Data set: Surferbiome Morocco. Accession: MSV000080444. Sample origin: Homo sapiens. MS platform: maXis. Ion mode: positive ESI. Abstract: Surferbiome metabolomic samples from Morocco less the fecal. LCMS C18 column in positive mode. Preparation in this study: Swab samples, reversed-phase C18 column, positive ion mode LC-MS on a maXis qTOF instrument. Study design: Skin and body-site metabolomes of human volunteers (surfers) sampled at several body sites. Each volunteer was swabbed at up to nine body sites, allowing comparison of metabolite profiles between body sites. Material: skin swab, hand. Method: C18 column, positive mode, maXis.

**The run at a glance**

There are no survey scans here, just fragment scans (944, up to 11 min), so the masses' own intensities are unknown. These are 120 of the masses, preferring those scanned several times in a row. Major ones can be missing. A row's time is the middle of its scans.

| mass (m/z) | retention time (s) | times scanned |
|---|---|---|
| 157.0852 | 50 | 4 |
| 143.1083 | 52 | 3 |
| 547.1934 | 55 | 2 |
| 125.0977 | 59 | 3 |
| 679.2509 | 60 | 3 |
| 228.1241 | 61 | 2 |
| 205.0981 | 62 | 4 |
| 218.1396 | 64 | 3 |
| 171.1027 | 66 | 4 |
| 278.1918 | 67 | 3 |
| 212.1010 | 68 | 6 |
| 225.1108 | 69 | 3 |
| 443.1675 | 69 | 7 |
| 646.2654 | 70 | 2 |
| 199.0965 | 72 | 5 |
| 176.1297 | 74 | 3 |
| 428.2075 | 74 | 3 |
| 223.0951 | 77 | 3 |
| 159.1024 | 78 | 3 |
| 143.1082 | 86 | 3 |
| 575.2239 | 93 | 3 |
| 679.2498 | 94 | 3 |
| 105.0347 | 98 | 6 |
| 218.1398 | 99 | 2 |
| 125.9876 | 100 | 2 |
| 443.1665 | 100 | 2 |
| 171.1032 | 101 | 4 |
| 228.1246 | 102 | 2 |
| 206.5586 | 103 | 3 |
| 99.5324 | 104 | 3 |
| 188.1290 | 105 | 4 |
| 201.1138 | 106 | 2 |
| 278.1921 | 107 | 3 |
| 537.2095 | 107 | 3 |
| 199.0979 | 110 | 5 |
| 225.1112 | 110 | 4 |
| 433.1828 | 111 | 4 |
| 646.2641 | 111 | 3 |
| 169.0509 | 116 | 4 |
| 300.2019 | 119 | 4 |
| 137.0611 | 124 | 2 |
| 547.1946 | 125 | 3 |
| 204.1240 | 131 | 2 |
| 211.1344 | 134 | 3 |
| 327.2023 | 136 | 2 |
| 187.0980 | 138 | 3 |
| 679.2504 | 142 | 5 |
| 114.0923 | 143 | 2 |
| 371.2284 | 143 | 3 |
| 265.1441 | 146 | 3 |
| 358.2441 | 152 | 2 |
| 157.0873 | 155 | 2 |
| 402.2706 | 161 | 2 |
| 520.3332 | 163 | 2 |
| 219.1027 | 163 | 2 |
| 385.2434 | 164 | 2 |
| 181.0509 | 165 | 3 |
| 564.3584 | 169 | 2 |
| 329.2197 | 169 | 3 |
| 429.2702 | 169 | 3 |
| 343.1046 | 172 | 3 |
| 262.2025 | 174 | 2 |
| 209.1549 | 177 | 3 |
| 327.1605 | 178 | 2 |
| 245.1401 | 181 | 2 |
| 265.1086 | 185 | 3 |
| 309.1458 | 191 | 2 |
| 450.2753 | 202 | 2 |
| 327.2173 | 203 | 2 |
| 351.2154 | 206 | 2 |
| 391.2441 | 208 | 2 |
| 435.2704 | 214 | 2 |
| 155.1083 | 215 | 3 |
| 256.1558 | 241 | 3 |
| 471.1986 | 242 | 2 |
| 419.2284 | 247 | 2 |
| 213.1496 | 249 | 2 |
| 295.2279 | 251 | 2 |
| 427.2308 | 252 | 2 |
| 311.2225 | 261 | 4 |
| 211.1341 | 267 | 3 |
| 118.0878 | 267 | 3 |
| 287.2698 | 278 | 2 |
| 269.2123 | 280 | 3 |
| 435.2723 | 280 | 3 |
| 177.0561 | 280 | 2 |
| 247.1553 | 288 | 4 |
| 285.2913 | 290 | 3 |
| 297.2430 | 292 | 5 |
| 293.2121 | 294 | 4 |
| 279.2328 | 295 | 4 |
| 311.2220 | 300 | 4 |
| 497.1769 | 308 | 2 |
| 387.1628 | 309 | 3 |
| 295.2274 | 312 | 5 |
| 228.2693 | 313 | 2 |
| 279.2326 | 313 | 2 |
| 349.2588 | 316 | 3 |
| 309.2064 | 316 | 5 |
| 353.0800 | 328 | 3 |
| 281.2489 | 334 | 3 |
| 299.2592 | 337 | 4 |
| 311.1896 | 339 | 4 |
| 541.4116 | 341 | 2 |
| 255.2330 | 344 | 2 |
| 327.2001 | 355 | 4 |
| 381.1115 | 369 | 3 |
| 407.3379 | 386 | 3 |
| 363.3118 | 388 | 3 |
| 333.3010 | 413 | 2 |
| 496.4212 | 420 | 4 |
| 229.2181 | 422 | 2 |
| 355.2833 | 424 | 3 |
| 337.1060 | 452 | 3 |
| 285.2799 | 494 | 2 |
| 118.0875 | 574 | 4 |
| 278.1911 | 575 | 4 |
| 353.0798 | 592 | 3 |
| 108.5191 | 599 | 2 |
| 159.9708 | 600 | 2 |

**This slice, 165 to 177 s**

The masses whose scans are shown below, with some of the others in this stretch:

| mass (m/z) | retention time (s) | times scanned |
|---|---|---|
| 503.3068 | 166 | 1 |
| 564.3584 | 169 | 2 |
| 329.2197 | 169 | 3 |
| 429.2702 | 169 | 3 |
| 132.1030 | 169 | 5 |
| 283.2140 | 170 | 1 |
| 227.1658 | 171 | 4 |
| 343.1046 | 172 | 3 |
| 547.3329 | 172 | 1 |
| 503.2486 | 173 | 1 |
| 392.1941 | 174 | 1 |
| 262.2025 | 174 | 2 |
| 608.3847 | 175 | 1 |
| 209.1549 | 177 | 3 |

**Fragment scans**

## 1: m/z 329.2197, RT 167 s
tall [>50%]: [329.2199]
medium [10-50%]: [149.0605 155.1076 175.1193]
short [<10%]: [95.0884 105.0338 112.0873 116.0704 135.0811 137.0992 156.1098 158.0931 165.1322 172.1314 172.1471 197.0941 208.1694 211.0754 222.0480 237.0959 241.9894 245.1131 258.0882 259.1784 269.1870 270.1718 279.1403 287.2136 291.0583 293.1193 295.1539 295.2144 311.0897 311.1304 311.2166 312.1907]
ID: Tentative composition C15H29N4O4+. Estimated probability 0.90. Likely class: Carboxylic acids and derivatives.
Peaks: 105.0338: C7H5O+ | 112.0873: C5H10N3+ | 135.0811: C9H11O+ | 149.0605: C9H9O2+ | 155.1076: C9H15O2+ | 158.0931: C6H12N3O2+ | 175.1193: C6H15N4O2+ | 197.0941: C9H13N2O3+ | 259.1784: C11H23N4O3+ | 269.1870: C14H25N2O3+ | 270.1718: C14H24NO4+ | 329.2199: C15H29N4O4+ (precursor)

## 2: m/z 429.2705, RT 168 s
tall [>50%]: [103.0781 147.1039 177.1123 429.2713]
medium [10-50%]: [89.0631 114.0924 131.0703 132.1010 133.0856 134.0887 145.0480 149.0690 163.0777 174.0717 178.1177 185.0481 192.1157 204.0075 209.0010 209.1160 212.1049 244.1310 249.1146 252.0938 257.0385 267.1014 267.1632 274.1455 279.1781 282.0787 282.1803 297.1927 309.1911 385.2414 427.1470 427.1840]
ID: Tentative composition C19H41O10+.

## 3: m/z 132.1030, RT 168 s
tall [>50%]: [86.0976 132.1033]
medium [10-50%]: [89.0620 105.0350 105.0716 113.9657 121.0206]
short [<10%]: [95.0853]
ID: Ion C6H14NO2+, likely [M+H]+ of C6H13NO2; structure open. Estimated probability 0.98. Likely class: Carboxylic acids and derivatives.
Possible structures for C6H13NO2 [M+H]+ (probability): Isoleucine, CCC(C)C(N)C(=O)O (15%) | Leucine, CC(C)CC(N)C(=O)O (6%) | other (79%)
Peaks: 86.0976: C5H12N+ | 89.0620: C4H9O2+ | 132.1033: C6H14NO2+ (precursor)

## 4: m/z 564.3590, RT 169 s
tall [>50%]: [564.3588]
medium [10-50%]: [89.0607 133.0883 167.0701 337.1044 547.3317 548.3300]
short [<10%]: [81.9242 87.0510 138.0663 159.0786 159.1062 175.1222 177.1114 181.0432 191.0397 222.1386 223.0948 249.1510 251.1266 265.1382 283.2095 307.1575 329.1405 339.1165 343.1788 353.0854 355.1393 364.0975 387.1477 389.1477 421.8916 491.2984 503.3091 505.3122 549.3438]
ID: Ion formula C24H54NO13+; adduct and structure open. A better scan would help confirm this.

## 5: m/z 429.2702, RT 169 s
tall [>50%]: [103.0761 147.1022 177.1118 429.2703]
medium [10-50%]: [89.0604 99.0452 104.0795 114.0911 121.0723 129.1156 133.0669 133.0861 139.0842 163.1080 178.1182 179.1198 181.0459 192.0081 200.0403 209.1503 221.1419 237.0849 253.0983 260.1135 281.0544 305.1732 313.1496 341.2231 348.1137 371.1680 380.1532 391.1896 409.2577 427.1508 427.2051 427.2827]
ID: Tentative composition C19H41O10+.

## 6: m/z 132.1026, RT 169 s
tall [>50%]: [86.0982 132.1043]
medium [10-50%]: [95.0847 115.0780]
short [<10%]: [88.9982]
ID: Ion C6H14NO2+, likely [M+H]+ of C6H13NO2; structure open. Estimated probability 0.94. Likely class: Carboxylic acids and derivatives.
Possible structures for C6H13NO2 [M+H]+ (probability): Isoleucine, CCC(C)C(N)C(=O)O (26%) | Leucine, CC(C)CC(N)C(=O)O (5%) | (2-amino-3-methylbutan-2-yl) formate, CC(C)C(C)(N)OC=O (4%) | other (65%)
Peaks: 86.0982: C5H12N+ | 115.0780: C6H11O2+ | 132.1043: C6H14NO2+ (precursor)

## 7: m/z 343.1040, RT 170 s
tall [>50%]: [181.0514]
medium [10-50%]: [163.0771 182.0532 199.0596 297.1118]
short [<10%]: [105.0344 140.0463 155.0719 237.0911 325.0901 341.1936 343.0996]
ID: Ion formula C15H19O9+; adduct and structure open. Estimated probability 0.99.
Peaks: 105.0344: C7H5O+ | 155.0719: C8H11O3+ | 163.0771: C10H11O2+ | 181.0514: C9H9O4+

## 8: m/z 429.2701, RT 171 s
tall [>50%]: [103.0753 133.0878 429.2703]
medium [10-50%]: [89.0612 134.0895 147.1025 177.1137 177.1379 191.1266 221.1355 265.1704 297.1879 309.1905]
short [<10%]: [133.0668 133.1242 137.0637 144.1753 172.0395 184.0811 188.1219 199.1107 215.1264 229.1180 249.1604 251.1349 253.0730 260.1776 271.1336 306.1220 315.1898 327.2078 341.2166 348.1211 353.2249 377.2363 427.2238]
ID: Tentative composition C19H41O10+. Estimated probability 0.74.
Peaks: 89.0612: C4H9O2+ | 103.0753: C5H11O2+ | 133.0668: C9H9O+ | 133.0878: C6H13O3+ | 133.1242: C7H17O2+ | 147.1025: C7H15O3+ | 177.1137: C8H17O4+ | 221.1355: C17H17+ | 309.1905: C14H29O7+ | 341.2166: C15H33O8+ | 429.2703: C19H41O10+ (precursor)

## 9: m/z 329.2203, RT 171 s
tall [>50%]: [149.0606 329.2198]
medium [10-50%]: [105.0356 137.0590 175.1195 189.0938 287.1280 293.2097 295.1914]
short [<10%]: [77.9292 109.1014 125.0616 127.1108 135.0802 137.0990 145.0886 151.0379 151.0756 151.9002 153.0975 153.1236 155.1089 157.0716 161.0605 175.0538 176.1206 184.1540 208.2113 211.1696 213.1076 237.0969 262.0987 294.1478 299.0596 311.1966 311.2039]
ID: Ion C15H29N4O4+, likely [M+H]+ of C15H28N4O4; structure open. Estimated probability 0.90. Likely class: Carboxylic acids and derivatives. A better scan would help confirm this.
Possible structures for C15H28N4O4 [M+H]+ (probability): CCCCCC(=O)CCC(=O)NC(CCCNC(=N)N)C(=O)O (in silico) (10%) | CC(C)CCC(=O)CCC(=O)NC(CCCNC(=N)N)C(=O)O (in silico) (3%) | other (87%)
Peaks: 105.0356: C7H5O+ | 109.1014: C8H13+ | 125.0616: C7H9O2+ | 137.0990: C9H13O+ | 145.0886: C7H13O3+ | 149.0606: C9H9O2+ | 151.0756: C9H11O2+ | 155.1089: C9H15O2+ | 161.0605: C10H9O2+ | 175.1195: C6H15N4O2+ | 189.0938: C12H13O2+ | 329.2198: C15H29N4O4+ (precursor)

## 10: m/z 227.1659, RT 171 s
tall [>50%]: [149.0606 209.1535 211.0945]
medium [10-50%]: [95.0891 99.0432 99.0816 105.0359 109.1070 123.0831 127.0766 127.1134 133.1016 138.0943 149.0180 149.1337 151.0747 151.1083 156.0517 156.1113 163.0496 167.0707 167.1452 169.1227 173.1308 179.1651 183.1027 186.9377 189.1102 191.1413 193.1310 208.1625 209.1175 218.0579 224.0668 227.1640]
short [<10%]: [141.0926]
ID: Tentative composition C13H23O3+.

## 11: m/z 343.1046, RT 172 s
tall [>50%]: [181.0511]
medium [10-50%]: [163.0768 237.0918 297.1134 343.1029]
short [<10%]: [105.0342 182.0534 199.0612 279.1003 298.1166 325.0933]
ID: Ion formula C15H19O9+; adduct and structure open. Estimated probability 0.99.
Peaks: 105.0342: C7H5O+ | 163.0768: C10H11O2+ | 181.0511: C9H9O4+ | 199.0612: C9H11O5+ | 325.0933: C15H17O8+ | 343.1029: C15H19O9+ (precursor)

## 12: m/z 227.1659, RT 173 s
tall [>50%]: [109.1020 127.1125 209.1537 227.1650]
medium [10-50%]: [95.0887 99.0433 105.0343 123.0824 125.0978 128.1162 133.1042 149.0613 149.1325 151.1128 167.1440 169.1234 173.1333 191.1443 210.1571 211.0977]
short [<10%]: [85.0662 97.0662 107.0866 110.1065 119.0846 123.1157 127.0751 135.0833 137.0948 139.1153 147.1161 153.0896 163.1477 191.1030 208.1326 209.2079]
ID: Ion formula C13H23O3+; adduct and structure open. Estimated probability 1.00.
Peaks: 85.0662: C5H9O+ | 97.0662: C6H9O+ | 99.0433: C5H7O2+ | 105.0343: C7H5O+ | 107.0866: C8H11+ | 109.1020: C8H13+ | 123.0824: C8H11O+ | 125.0978: C8H13O+ | 127.0751: C7H11O2+ | 127.1125: C8H15O+ | 149.1325: C11H17+ | 151.1128: C10H15O+ | 167.1440: C11H19O+ | 169.1234: C10H17O2+ | 173.1333: C13H17+ | 191.1443: C13H19O+ | 209.1537: C13H21O2+ | 227.1650: C13H23O3+ (precursor)

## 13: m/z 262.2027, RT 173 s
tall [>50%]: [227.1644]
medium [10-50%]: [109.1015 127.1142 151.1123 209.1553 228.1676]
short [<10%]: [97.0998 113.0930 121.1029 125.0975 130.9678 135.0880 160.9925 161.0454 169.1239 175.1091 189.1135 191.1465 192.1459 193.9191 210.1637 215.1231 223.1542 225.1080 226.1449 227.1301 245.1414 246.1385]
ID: Ion C13H28NO4+, likely [M+NH4]+ of C13H24O4; structure open. Estimated probability 0.94.
Peaks: 109.1015: C8H13+ | 121.1029: C9H13+ | 125.0975: C8H13O+ | 127.1142: C8H15O+ | 151.1123: C10H15O+ | 169.1239: C10H17O2+ | 189.1135: C9H17O4+ | 191.1465: C13H19O+ | 209.1553: C13H21O2+ | 227.1644: C13H23O3+

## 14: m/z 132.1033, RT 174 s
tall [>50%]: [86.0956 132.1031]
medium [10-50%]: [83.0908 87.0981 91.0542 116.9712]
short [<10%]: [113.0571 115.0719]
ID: Ion C6H14NO2+, likely [M+H]+ of C6H13NO2; structure open. Estimated probability 0.98.
Possible structures for C6H13NO2 [M+H]+ (probability): Leucine, CC(C)CC(N)C(=O)O (26%) | (2-amino-3-methylbutan-2-yl) formate, CC(C)C(C)(N)OC=O (4%) | Isoleucine, CCC(C)C(N)C(=O)O (4%) | other (66%)
Peaks: 86.0956: C5H12N+ | 132.1031: C6H14NO2+ (precursor)

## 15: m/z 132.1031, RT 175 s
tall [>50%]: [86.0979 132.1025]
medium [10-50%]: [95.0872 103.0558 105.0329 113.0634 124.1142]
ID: Ion C6H14NO2+, likely [M+H]+ of C6H13NO2; structure open. Estimated probability 0.98. Likely class: Carboxylic acids and derivatives.
Possible structures for C6H13NO2 [M+H]+ (probability): Isoleucine, CCC(C)C(N)C(=O)O (15%) | Leucine, CC(C)CC(N)C(=O)O (6%) | other (79%)
Peaks: 86.0979: C5H12N+ | 132.1025: C6H14NO2+ (precursor)

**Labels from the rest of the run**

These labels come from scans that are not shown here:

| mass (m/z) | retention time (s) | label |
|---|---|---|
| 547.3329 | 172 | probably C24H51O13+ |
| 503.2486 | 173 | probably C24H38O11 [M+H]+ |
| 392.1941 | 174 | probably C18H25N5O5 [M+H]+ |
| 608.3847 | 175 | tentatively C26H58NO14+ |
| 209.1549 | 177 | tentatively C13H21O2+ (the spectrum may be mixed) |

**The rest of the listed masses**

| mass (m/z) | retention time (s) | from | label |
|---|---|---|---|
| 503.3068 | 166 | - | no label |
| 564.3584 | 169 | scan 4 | probably C24H54NO13+ |
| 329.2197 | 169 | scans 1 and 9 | probably C15H28N4O4 [M+H]+ |
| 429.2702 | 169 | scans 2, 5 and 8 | tentatively C19H41O10+ |
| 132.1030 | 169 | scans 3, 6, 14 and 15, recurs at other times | probably C6H13NO2 [M+H]+ (perhaps background, or a peak's tail) |
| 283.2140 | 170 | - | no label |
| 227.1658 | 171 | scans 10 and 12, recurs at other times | tentatively C13H23O3+ (perhaps background, or a peak's tail) |
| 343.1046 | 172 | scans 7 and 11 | C15H19O9+ |
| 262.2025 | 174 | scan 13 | probably C13H24O4 [M+NH4]+ |